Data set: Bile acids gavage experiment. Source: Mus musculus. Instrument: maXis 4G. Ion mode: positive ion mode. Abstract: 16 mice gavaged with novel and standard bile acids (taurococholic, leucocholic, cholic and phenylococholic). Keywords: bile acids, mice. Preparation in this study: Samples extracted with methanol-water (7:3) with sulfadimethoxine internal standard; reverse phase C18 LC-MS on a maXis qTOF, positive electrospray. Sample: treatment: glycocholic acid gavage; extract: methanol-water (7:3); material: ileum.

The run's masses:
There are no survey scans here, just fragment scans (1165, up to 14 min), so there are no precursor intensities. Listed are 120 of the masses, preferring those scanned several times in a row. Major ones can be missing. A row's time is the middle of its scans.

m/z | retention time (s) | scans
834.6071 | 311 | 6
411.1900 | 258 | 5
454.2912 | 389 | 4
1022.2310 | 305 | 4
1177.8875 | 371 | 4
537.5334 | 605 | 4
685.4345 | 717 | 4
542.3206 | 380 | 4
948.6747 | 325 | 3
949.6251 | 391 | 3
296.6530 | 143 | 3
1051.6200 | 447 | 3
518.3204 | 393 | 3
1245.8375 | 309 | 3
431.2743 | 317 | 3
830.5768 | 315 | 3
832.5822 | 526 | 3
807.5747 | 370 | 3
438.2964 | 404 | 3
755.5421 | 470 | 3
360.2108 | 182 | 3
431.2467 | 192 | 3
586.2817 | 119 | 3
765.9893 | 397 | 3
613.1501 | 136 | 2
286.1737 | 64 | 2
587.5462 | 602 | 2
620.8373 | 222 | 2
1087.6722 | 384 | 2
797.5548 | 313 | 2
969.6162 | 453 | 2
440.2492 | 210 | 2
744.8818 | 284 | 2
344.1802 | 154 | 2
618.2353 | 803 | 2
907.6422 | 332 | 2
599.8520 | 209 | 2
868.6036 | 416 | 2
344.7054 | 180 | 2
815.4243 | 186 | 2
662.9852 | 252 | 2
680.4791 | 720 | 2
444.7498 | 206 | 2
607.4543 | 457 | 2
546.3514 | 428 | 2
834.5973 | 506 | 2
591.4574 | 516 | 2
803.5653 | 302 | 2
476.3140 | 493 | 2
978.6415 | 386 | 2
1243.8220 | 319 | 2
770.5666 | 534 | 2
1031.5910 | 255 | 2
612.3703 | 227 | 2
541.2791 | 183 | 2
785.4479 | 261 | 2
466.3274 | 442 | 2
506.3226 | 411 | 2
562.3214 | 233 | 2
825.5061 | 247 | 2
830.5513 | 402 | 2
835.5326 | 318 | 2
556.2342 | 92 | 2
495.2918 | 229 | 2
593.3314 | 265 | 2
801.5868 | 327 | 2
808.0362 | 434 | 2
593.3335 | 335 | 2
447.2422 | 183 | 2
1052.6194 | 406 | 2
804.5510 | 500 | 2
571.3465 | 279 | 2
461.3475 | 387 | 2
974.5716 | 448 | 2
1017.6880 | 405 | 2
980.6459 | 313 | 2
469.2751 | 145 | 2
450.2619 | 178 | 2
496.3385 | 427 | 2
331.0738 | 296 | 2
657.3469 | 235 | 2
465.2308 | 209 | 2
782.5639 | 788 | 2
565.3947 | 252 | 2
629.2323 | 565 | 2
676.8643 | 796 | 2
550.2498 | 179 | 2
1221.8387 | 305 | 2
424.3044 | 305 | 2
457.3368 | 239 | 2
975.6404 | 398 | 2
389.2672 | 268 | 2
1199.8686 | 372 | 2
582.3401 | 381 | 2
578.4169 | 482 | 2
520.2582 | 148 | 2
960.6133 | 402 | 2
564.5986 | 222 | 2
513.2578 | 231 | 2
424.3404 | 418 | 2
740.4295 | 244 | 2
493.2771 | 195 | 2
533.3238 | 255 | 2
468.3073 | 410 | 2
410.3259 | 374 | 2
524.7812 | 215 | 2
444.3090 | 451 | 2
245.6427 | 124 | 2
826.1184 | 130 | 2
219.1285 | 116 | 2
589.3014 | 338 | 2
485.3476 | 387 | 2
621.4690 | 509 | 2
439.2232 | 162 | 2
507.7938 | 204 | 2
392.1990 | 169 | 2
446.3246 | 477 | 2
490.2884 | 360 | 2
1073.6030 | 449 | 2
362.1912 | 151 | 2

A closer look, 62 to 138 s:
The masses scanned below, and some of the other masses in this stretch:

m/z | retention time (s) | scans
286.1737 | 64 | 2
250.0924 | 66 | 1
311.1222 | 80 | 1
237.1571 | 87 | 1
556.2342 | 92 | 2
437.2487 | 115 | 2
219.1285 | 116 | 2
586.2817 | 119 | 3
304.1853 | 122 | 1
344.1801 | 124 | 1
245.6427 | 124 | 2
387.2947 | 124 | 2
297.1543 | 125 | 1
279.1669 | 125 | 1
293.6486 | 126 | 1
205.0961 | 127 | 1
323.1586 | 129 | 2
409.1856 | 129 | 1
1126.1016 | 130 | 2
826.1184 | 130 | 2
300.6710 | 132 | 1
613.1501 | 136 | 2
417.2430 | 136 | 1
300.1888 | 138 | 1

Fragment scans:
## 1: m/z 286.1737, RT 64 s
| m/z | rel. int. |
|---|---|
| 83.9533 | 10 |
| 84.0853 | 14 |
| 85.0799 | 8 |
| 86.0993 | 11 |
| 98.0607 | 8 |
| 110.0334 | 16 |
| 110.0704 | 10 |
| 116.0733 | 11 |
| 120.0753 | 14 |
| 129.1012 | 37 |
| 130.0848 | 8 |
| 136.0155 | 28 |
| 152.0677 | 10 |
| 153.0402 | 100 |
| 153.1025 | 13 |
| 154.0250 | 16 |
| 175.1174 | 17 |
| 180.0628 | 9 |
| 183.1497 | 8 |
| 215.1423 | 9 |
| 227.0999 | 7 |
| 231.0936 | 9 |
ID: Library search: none. No confident formula.

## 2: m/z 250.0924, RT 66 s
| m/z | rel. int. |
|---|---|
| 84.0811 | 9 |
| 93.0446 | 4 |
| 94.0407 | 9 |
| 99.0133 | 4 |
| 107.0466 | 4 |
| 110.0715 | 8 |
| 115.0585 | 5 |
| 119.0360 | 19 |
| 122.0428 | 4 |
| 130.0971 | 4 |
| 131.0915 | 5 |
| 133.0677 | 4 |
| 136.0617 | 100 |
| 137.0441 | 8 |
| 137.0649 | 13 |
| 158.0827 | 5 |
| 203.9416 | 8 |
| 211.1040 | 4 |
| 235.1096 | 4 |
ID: Ion C10H12N5O3+, likely [M+H]+ of C10H11N5O3; structure open. This scan alone may not settle the call.
Chance of each structure for C10H11N5O3 [M+H]+: Nc1ncnc2c1ncn2C1OC(CO)C=C1O 9%; Nc1ncnc2c1ncn2C1C=C(O)C(CO)O1 (in silico) 5%; Nc1ncnc2c1ncn2C1OC(CO)C2OC21 3%; other 83%
Peaks: m/z 93.0446 C5H5N2+ (C5H7N3O3 lost); m/z 94.0407 C4H4N3+ (C6H8N2O3 lost); m/z 110.0715 C5H8N3+ (C5H4N2O3 lost); m/z 119.0360 C5H3N4+ (C5H9NO3 lost); m/z 136.0617 C5H6N5+ (C5H6O3 lost)

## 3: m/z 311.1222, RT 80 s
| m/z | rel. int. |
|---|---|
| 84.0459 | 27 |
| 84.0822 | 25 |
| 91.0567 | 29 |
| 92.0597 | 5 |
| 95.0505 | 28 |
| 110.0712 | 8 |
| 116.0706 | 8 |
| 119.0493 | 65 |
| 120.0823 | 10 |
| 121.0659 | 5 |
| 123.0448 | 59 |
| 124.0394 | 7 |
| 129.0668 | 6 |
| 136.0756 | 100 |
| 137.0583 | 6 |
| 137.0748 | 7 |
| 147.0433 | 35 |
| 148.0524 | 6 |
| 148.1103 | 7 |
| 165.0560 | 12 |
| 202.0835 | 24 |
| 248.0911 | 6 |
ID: [M+H]+ of C14H18N2O6, probably Glutamyltyrosine, NC(CCC(=O)NC(Cc1ccc(O)cc1)C(=O)O)C(=O)O. Likely class: Carboxylic acids and derivatives.
Chance of each structure for C14H18N2O6 [M+H]+: Glutamyltyrosine, NC(CCC(=O)NC(Cc1ccc(O)cc1)C(=O)O)C(=O)O 89%; other 11%
Peaks: m/z 116.0706 C5H10NO2+ (C9H9NO4 lost); m/z 119.0493 C8H7O+ (C6H12N2O5 lost); m/z 123.0448 C7H7O2+ (C7H12N2O4 lost); m/z 124.0394 C6H6NO2+ (C8H13NO4 lost); m/z 129.0668 C5H9N2O2+ (C9H10O4 lost); m/z 136.0756 C8H10NO+ tyrosine immonium; m/z 147.0433 C9H7O2+ (C5H12N2O4 lost); m/z 248.0911 C13H14NO4+ (CH5NO2 lost)

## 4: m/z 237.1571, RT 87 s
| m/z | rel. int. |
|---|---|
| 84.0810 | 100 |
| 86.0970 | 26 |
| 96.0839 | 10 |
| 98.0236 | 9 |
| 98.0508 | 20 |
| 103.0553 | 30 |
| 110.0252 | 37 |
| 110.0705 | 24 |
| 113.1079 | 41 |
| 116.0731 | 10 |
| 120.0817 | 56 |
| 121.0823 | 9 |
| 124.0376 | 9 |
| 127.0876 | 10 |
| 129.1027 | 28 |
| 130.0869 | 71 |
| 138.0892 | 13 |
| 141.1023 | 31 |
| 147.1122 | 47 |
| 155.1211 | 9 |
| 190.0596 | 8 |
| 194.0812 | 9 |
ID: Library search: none. No confident formula. Low-mass fragments fit 147.1122 C6H15N2O2+, 130.0869 C6H12NO2+, 129.1027 C6H13N2O+, 113.1079 C6H13N2+, 86.0970 C5H12N+, 84.0810 C5H10N+.

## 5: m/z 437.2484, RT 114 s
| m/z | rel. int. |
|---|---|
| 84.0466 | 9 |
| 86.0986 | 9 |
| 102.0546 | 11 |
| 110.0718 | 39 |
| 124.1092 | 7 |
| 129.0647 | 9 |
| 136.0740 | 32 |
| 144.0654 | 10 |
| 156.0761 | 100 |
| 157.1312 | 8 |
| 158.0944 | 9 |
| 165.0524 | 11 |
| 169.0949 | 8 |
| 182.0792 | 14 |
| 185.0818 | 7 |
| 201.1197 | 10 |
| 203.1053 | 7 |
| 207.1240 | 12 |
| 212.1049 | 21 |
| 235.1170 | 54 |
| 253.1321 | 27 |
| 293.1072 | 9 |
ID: Ion C20H33N6O5+, likely [M+H]+ of C20H32N6O5; structure open. Likely class: Polypeptides. This scan alone may not settle the call.
Chance of each structure for C20H32N6O5 [M+H]+: CCC(C)C(NC(=O)C(C)N)C(=O)N1CCCC1C(=O)NC(Cc1cnc[nH]1)C(=O)O (in silico) 9%; CC(C)CC(NC(=O)C(C)N)C(=O)N1CCCC1C(=O)NC(Cc1cnc[nH]1)C(=O)O (in silico) 6%; other 85%
Peaks: m/z 102.0546 C4H8NO2+; m/z 110.0718 C5H8N3+; m/z 144.0654 C6H10NO3+; m/z 156.0761 C6H10N3O2+; m/z 182.0792 C7H10N4O2+•; m/z 253.1321 C13H19NO4+•

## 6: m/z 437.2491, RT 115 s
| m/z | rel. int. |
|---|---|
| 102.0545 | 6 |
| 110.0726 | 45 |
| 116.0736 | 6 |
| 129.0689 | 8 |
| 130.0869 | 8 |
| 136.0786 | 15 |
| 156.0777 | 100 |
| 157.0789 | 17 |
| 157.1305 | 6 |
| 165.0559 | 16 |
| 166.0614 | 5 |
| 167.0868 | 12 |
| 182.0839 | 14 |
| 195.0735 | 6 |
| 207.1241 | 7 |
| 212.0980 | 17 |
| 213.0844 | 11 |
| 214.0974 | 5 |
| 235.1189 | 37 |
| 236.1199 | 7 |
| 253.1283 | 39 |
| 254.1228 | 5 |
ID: Ion C20H33N6O5+, likely [M+H]+ of C20H32N6O5; structure open. Likely class: Polypeptides.
Chance of each structure for C20H32N6O5 [M+H]+: CCC(C)C(NC(=O)C(C)N)C(=O)N1CCCC1C(=O)NC(Cc1cnc[nH]1)C(=O)O (in silico) 11%; CC(C)CC(NC(=O)C(C)N)C(=O)N1CCCC1C(=O)NC(Cc1cnc[nH]1)C(=O)O (in silico) 7%; other 82%
Peaks: m/z 102.0545 C4H8NO2+; m/z 129.0689 C10H9+; m/z 130.0869 C6H12NO2+; m/z 182.0839 C12H10N2+•; m/z 195.0735 C4H11N4O5+; m/z 207.1241 C10H15N4O+; m/z 213.0844 C7H11N5O3+•; m/z 214.0974 C12H12N3O+; m/z 235.1189 C11H15N4O2+; m/z 253.1283 C11H17N4O3+ (C9H16N2O2 lost)

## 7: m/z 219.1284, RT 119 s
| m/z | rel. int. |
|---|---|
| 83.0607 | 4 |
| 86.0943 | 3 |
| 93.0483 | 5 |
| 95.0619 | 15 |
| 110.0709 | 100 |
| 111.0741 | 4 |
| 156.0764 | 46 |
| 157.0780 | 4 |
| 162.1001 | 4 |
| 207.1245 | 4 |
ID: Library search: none. No confident formula.

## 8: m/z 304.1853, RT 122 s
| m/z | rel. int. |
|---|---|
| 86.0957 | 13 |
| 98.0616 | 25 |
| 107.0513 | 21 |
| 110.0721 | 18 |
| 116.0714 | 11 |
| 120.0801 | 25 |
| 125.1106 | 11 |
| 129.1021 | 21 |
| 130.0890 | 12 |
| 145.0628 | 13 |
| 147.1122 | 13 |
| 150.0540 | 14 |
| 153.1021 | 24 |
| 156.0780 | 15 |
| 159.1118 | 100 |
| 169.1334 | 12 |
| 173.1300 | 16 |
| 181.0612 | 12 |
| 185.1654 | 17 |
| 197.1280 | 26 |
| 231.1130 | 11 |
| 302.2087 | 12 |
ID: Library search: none. Ranked ion formulas (unconfirmed): C13H26N3O5+ 0.23. Low-mass fragments fit 147.1122 C6H15N2O2+, 120.0801 C8H10N+, 86.0957 C5H12N+.

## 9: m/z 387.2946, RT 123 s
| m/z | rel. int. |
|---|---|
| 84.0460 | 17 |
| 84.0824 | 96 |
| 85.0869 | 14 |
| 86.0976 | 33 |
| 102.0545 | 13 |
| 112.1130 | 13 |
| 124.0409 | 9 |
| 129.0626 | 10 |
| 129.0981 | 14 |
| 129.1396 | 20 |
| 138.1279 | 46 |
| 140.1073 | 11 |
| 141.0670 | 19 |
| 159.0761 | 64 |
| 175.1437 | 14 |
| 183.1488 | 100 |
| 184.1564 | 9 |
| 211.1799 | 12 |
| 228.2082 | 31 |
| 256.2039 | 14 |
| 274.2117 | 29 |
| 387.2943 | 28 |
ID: Ion C19H39N4O4+, likely [M+H]+ of C19H38N4O4; structure open. This scan alone may not settle the call.
Peaks: m/z 102.0545 C4H8NO2+; m/z 112.1130 C7H14N+; m/z 129.1396 C7H17N2+; m/z 138.1279 C9H16N+; m/z 140.1073 C8H14NO+; m/z 159.0761 C6H11N2O3+; m/z 175.1437 C8H19N2O2+; m/z 183.1488 C10H19N2O+; m/z 211.1799 C12H23N2O+ (C7H16N2O3 lost); m/z 274.2117 C13H28N3O3+ (C6H11NO lost); m/z 387.2943 precursor

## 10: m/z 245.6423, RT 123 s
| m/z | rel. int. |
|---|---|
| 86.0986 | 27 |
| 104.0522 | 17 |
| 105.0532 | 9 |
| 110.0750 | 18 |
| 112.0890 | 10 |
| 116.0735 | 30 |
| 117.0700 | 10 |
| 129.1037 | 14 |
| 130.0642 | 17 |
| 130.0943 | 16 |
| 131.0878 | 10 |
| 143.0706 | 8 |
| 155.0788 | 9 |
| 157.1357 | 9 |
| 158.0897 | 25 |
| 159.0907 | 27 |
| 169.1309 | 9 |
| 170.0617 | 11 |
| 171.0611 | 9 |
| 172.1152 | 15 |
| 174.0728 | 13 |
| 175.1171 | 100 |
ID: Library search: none. No confident formula.

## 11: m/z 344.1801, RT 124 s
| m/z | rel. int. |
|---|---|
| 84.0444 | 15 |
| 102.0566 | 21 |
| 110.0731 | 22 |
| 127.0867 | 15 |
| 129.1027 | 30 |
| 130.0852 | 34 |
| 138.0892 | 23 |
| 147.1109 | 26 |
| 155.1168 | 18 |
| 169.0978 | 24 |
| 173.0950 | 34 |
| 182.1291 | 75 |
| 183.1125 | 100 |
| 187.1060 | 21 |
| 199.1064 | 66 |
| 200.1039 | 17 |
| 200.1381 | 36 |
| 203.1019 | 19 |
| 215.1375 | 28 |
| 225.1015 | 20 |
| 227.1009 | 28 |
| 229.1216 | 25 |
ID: Ion C15H26N3O6+, likely [M+H]+ of C15H25N3O6; structure open.
Chance of each structure for C15H25N3O6 [M+H]+: Glu-Val-Pro, CC(C)C(NC(=O)C(N)CCC(=O)O)C(=O)N1CCCC1C(=O)O 10%; Glu-Pro-Val, CC(C)C(NC(=O)C1CCCN1C(=O)C(N)CCC(=O)O)C(=O)O 9%; CC(C)C(NC(=O)C(N)CCC(=O)N1CCCC1C(=O)O)C(=O)O (in silico) 3%; other 78%
Peaks: m/z 84.0444 C4H6NO+; m/z 127.0867 C6H11N2O+; m/z 129.1027 C6H13N2O+; m/z 130.0852 C6H12NO2+; m/z 155.1168 C8H15N2O+ (C7H11NO5 lost); m/z 169.0978 C8H13N2O2+ (C7H13NO4 lost); m/z 182.1291 C9H16N3O+ (C6H10O5 lost); m/z 183.1125 C9H15N2O2+ (C6H11NO4 lost); m/z 199.1064 C9H15N2O3+ (C6H11NO3 lost); m/z 200.1039 C8H14N3O3+ (C7H12O3 lost); m/z 200.1381 C9H18N3O2+ (C6H8O4 lost); m/z 203.1019 C8H15N2O4+ (C7H11NO2 lost); m/z 225.1015 C14H13N2O+; m/z 229.1216 C13H15N3O+•

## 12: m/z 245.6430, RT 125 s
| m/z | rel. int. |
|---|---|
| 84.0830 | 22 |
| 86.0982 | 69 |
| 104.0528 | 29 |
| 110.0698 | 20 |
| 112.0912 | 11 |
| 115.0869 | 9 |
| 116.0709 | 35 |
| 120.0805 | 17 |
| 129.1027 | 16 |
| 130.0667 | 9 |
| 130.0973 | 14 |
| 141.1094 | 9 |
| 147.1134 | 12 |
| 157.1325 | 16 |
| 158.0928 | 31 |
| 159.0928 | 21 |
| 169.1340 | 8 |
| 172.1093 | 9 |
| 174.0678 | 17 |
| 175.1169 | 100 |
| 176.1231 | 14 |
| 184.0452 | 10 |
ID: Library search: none. No confident formula.

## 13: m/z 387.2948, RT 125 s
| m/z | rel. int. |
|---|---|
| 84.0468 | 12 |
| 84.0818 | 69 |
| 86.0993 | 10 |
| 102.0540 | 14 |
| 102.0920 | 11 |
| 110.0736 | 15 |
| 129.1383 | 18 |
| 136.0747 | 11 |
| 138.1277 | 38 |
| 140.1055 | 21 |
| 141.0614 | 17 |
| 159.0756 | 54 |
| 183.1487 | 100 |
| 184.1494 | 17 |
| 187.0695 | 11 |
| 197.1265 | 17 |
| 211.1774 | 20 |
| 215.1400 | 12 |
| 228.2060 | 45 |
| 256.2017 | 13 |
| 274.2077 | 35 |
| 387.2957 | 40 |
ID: Ion C19H39N4O4+, likely [M+H]+ of C19H38N4O4; structure open. Likely class: Carboxylic acids and derivatives. This scan alone may not settle the call.
Peaks: m/z 84.0818 C5H10N+; m/z 102.0920 C5H12NO+; m/z 129.1383 C7H17N2+; m/z 138.1277 C9H16N+; m/z 159.0756 C6H11N2O3+; m/z 183.1487 C10H19N2O+; m/z 215.1400 C10H19N2O3+ (C9H20N2O lost); m/z 228.2060 C12H26N3O+ (C7H13NO3 lost); m/z 256.2017 C13H26N3O2+ (C6H13NO2 lost); m/z 387.2957 precursor

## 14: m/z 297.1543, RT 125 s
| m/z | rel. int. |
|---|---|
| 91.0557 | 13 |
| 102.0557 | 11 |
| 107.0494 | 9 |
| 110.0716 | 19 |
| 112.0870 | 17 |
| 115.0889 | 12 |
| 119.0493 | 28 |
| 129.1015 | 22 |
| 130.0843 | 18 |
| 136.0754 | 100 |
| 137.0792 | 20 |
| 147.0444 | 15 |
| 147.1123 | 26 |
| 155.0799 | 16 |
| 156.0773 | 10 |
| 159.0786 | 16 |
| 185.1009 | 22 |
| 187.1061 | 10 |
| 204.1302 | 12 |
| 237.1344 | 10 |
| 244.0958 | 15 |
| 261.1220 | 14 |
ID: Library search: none. Ranked ion formulas (unconfirmed): C13H21N4O4+ 0.15. Mass differences fit C2H4O2 to 237.1344. Low-mass fragments fit 147.1123 C6H15N2O2+, 102.0557 C4H8NO2+.

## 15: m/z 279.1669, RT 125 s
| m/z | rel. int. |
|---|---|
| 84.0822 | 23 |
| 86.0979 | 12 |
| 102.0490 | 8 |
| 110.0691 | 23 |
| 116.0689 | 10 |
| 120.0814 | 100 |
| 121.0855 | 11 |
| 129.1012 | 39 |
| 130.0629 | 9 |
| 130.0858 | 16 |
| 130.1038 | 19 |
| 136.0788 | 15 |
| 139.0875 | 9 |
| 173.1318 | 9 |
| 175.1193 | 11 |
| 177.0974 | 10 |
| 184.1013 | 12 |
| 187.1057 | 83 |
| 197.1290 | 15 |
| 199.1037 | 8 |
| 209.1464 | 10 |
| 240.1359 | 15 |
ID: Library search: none. No confident formula. Low-mass fragments fit 139.0875 C7H11N2O+.

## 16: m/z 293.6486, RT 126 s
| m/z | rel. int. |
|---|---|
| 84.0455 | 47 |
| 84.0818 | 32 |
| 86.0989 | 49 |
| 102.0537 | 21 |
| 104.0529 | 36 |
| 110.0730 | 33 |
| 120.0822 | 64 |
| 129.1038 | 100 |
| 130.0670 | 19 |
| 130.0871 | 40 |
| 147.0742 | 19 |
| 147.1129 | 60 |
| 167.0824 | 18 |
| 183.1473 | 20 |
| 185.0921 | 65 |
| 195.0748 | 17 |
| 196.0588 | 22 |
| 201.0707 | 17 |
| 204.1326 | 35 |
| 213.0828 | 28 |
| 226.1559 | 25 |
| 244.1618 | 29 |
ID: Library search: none. No confident formula. Low-mass fragments fit 84.0818 C5H10N+.

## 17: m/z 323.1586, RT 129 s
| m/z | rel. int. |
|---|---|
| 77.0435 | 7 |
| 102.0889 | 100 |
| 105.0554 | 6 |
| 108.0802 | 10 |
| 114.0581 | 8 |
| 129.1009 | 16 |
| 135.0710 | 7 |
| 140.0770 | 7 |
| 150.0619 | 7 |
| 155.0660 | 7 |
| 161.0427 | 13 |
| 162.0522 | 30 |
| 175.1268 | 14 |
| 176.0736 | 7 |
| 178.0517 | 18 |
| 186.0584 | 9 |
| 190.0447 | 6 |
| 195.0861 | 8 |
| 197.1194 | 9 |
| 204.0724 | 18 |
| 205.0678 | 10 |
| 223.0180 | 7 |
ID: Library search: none. No confident formula. Low-mass fragments fit 108.0802 C7H10N+, 105.0554 C4H9O3+.

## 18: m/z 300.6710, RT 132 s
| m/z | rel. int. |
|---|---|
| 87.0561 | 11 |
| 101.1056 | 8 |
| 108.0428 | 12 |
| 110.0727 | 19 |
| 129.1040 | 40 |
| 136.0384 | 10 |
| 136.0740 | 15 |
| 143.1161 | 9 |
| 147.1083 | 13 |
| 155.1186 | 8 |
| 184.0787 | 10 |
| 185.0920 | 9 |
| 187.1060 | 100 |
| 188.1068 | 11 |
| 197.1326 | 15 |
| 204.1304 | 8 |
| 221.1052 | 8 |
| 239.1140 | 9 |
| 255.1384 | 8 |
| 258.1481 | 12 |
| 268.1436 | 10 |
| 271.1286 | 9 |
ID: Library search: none. No confident formula. Low-mass fragments fit 87.0561 C3H7N2O+.

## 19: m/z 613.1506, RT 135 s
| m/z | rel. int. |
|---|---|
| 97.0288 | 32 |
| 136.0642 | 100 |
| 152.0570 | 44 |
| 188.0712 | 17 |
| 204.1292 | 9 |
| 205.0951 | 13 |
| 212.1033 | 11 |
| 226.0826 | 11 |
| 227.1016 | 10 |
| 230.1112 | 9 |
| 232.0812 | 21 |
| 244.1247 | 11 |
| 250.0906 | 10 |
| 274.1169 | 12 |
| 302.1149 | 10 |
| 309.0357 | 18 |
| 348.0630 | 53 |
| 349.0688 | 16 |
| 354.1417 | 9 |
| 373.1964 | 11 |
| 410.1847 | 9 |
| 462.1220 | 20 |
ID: Ion C20H26N10O11P+, likely [M+H]+ of C20H25N10O11P; structure open. Likely class: Purine nucleotides.
Chance of each structure for C20H25N10O11P [M+H]+: Nc1nc2c(ncn2C2OC(COP(=O)(O)OC3C(CO)OC(n4cnc5c(N)ncnc54)C3O)C(O)C2O)c(=O)[nH]1 20%; Nc1nc2c(ncn2C2OC(CO)C(OP(=O)(O)OCC3OC(n4cnc5c(N)ncnc54)C(O)C3O)C2O)c(=O)[nH]1 16%; Nc1nc2c(ncn2C2OC(CO)C(O)C2OP(=O)(O)OCC2OC(n3cnc4c(N)ncnc43)C(O)C2O)c(=O)[nH]1 13%; COC1OC(n2cnc3c(N)ncnc32)C(O)C1OP(=O)(O)OCC1OC(n2cnc3c(=O)[nH]c(N)nc32)C(O)C1O 4%; COC1OC(n2cnc3c(=O)[nH]c(N)nc32)C(OP(=O)(O)OCC2OC(n3cnc4c(N)ncnc43)C(O)C2O)C1O 4%; other 43%
Peaks: m/z 97.0288 C5H5O2+; m/z 152.0570 C5H6N5O+; m/z 188.0712 C11H10NO2+

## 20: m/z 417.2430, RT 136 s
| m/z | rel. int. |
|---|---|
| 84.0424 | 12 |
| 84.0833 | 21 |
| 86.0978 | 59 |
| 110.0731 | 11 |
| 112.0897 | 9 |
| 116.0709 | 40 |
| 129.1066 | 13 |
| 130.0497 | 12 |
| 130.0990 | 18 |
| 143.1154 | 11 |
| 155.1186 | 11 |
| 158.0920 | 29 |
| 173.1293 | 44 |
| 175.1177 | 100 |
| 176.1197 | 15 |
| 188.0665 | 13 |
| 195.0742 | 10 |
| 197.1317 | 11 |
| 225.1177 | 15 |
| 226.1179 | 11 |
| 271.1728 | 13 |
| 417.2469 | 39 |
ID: Ion C17H33N6O6+, likely [M+H]+ of C17H32N6O6; structure open.

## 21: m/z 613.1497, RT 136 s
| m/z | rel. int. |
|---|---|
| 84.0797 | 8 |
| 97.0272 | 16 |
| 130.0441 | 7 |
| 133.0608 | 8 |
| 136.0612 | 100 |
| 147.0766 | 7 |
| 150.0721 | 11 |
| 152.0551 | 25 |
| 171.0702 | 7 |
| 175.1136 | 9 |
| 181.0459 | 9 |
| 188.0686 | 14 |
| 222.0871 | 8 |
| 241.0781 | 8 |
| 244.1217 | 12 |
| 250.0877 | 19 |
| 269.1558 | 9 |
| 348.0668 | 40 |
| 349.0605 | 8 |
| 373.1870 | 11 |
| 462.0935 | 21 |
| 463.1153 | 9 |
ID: Ion C20H26N10O11P+, likely [M+H]+ of C20H25N10O11P; structure open. Likely class: Purine nucleotides.
Chance of each structure for C20H25N10O11P [M+H]+: Nc1nc2c(ncn2C2OC(COP(=O)(O)OC3C(CO)OC(n4cnc5c(N)ncnc54)C3O)C(O)C2O)c(=O)[nH]1 20%; Nc1nc2c(ncn2C2OC(CO)C(OP(=O)(O)OCC3OC(n4cnc5c(N)ncnc54)C(O)C3O)C2O)c(=O)[nH]1 17%; Nc1nc2c(ncn2C2OC(CO)C(O)C2OP(=O)(O)OCC2OC(n3cnc4c(N)ncnc43)C(O)C2O)c(=O)[nH]1 14%; COC1OC(n2cnc3c(=O)[nH]c(N)nc32)C(OP(=O)(O)OCC2OC(n3cnc4c(N)ncnc43)C(O)C2O)C1O 3%; COC1OC(n2cnc3c(=O)[nH]c(N)nc32)C(O)C1OP(=O)(O)OCC1OC(n2cnc3c(N)ncnc32)C(O)C1O 3%; other 43%
Peaks: m/z 97.0272 C3H3N3O+•; m/z 133.0608 C4H9N2O3+; m/z 147.0766 C5H11N2O3+; m/z 152.0551 C4H10NO5+

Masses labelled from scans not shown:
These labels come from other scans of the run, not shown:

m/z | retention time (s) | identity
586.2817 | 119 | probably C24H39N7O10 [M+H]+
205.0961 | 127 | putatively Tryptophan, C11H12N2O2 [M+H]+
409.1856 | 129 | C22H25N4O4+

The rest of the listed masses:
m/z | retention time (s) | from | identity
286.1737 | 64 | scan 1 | unassigned
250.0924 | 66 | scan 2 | probably C10H11N5O3 [M+H]+
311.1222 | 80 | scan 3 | likely Glutamyltyrosine, C14H18N2O6 [M+H]+
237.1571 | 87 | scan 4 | unassigned
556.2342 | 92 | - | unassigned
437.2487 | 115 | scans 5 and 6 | probably C20H32N6O5 [M+H]+
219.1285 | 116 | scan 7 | unassigned
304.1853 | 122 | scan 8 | unassigned
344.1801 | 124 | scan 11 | probably C15H25N3O6 [M+H]+
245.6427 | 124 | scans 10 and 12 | unassigned
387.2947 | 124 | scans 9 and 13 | probably C19H38N4O4 [M+H]+
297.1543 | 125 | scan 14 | unassigned
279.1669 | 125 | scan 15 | unassigned
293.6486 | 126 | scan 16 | unassigned
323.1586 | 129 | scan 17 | unassigned
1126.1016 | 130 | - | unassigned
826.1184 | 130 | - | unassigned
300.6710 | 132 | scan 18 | unassigned
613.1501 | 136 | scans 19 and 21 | probably C20H25N10O11P [M+H]+
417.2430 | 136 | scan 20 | probably C17H32N6O6 [M+H]+
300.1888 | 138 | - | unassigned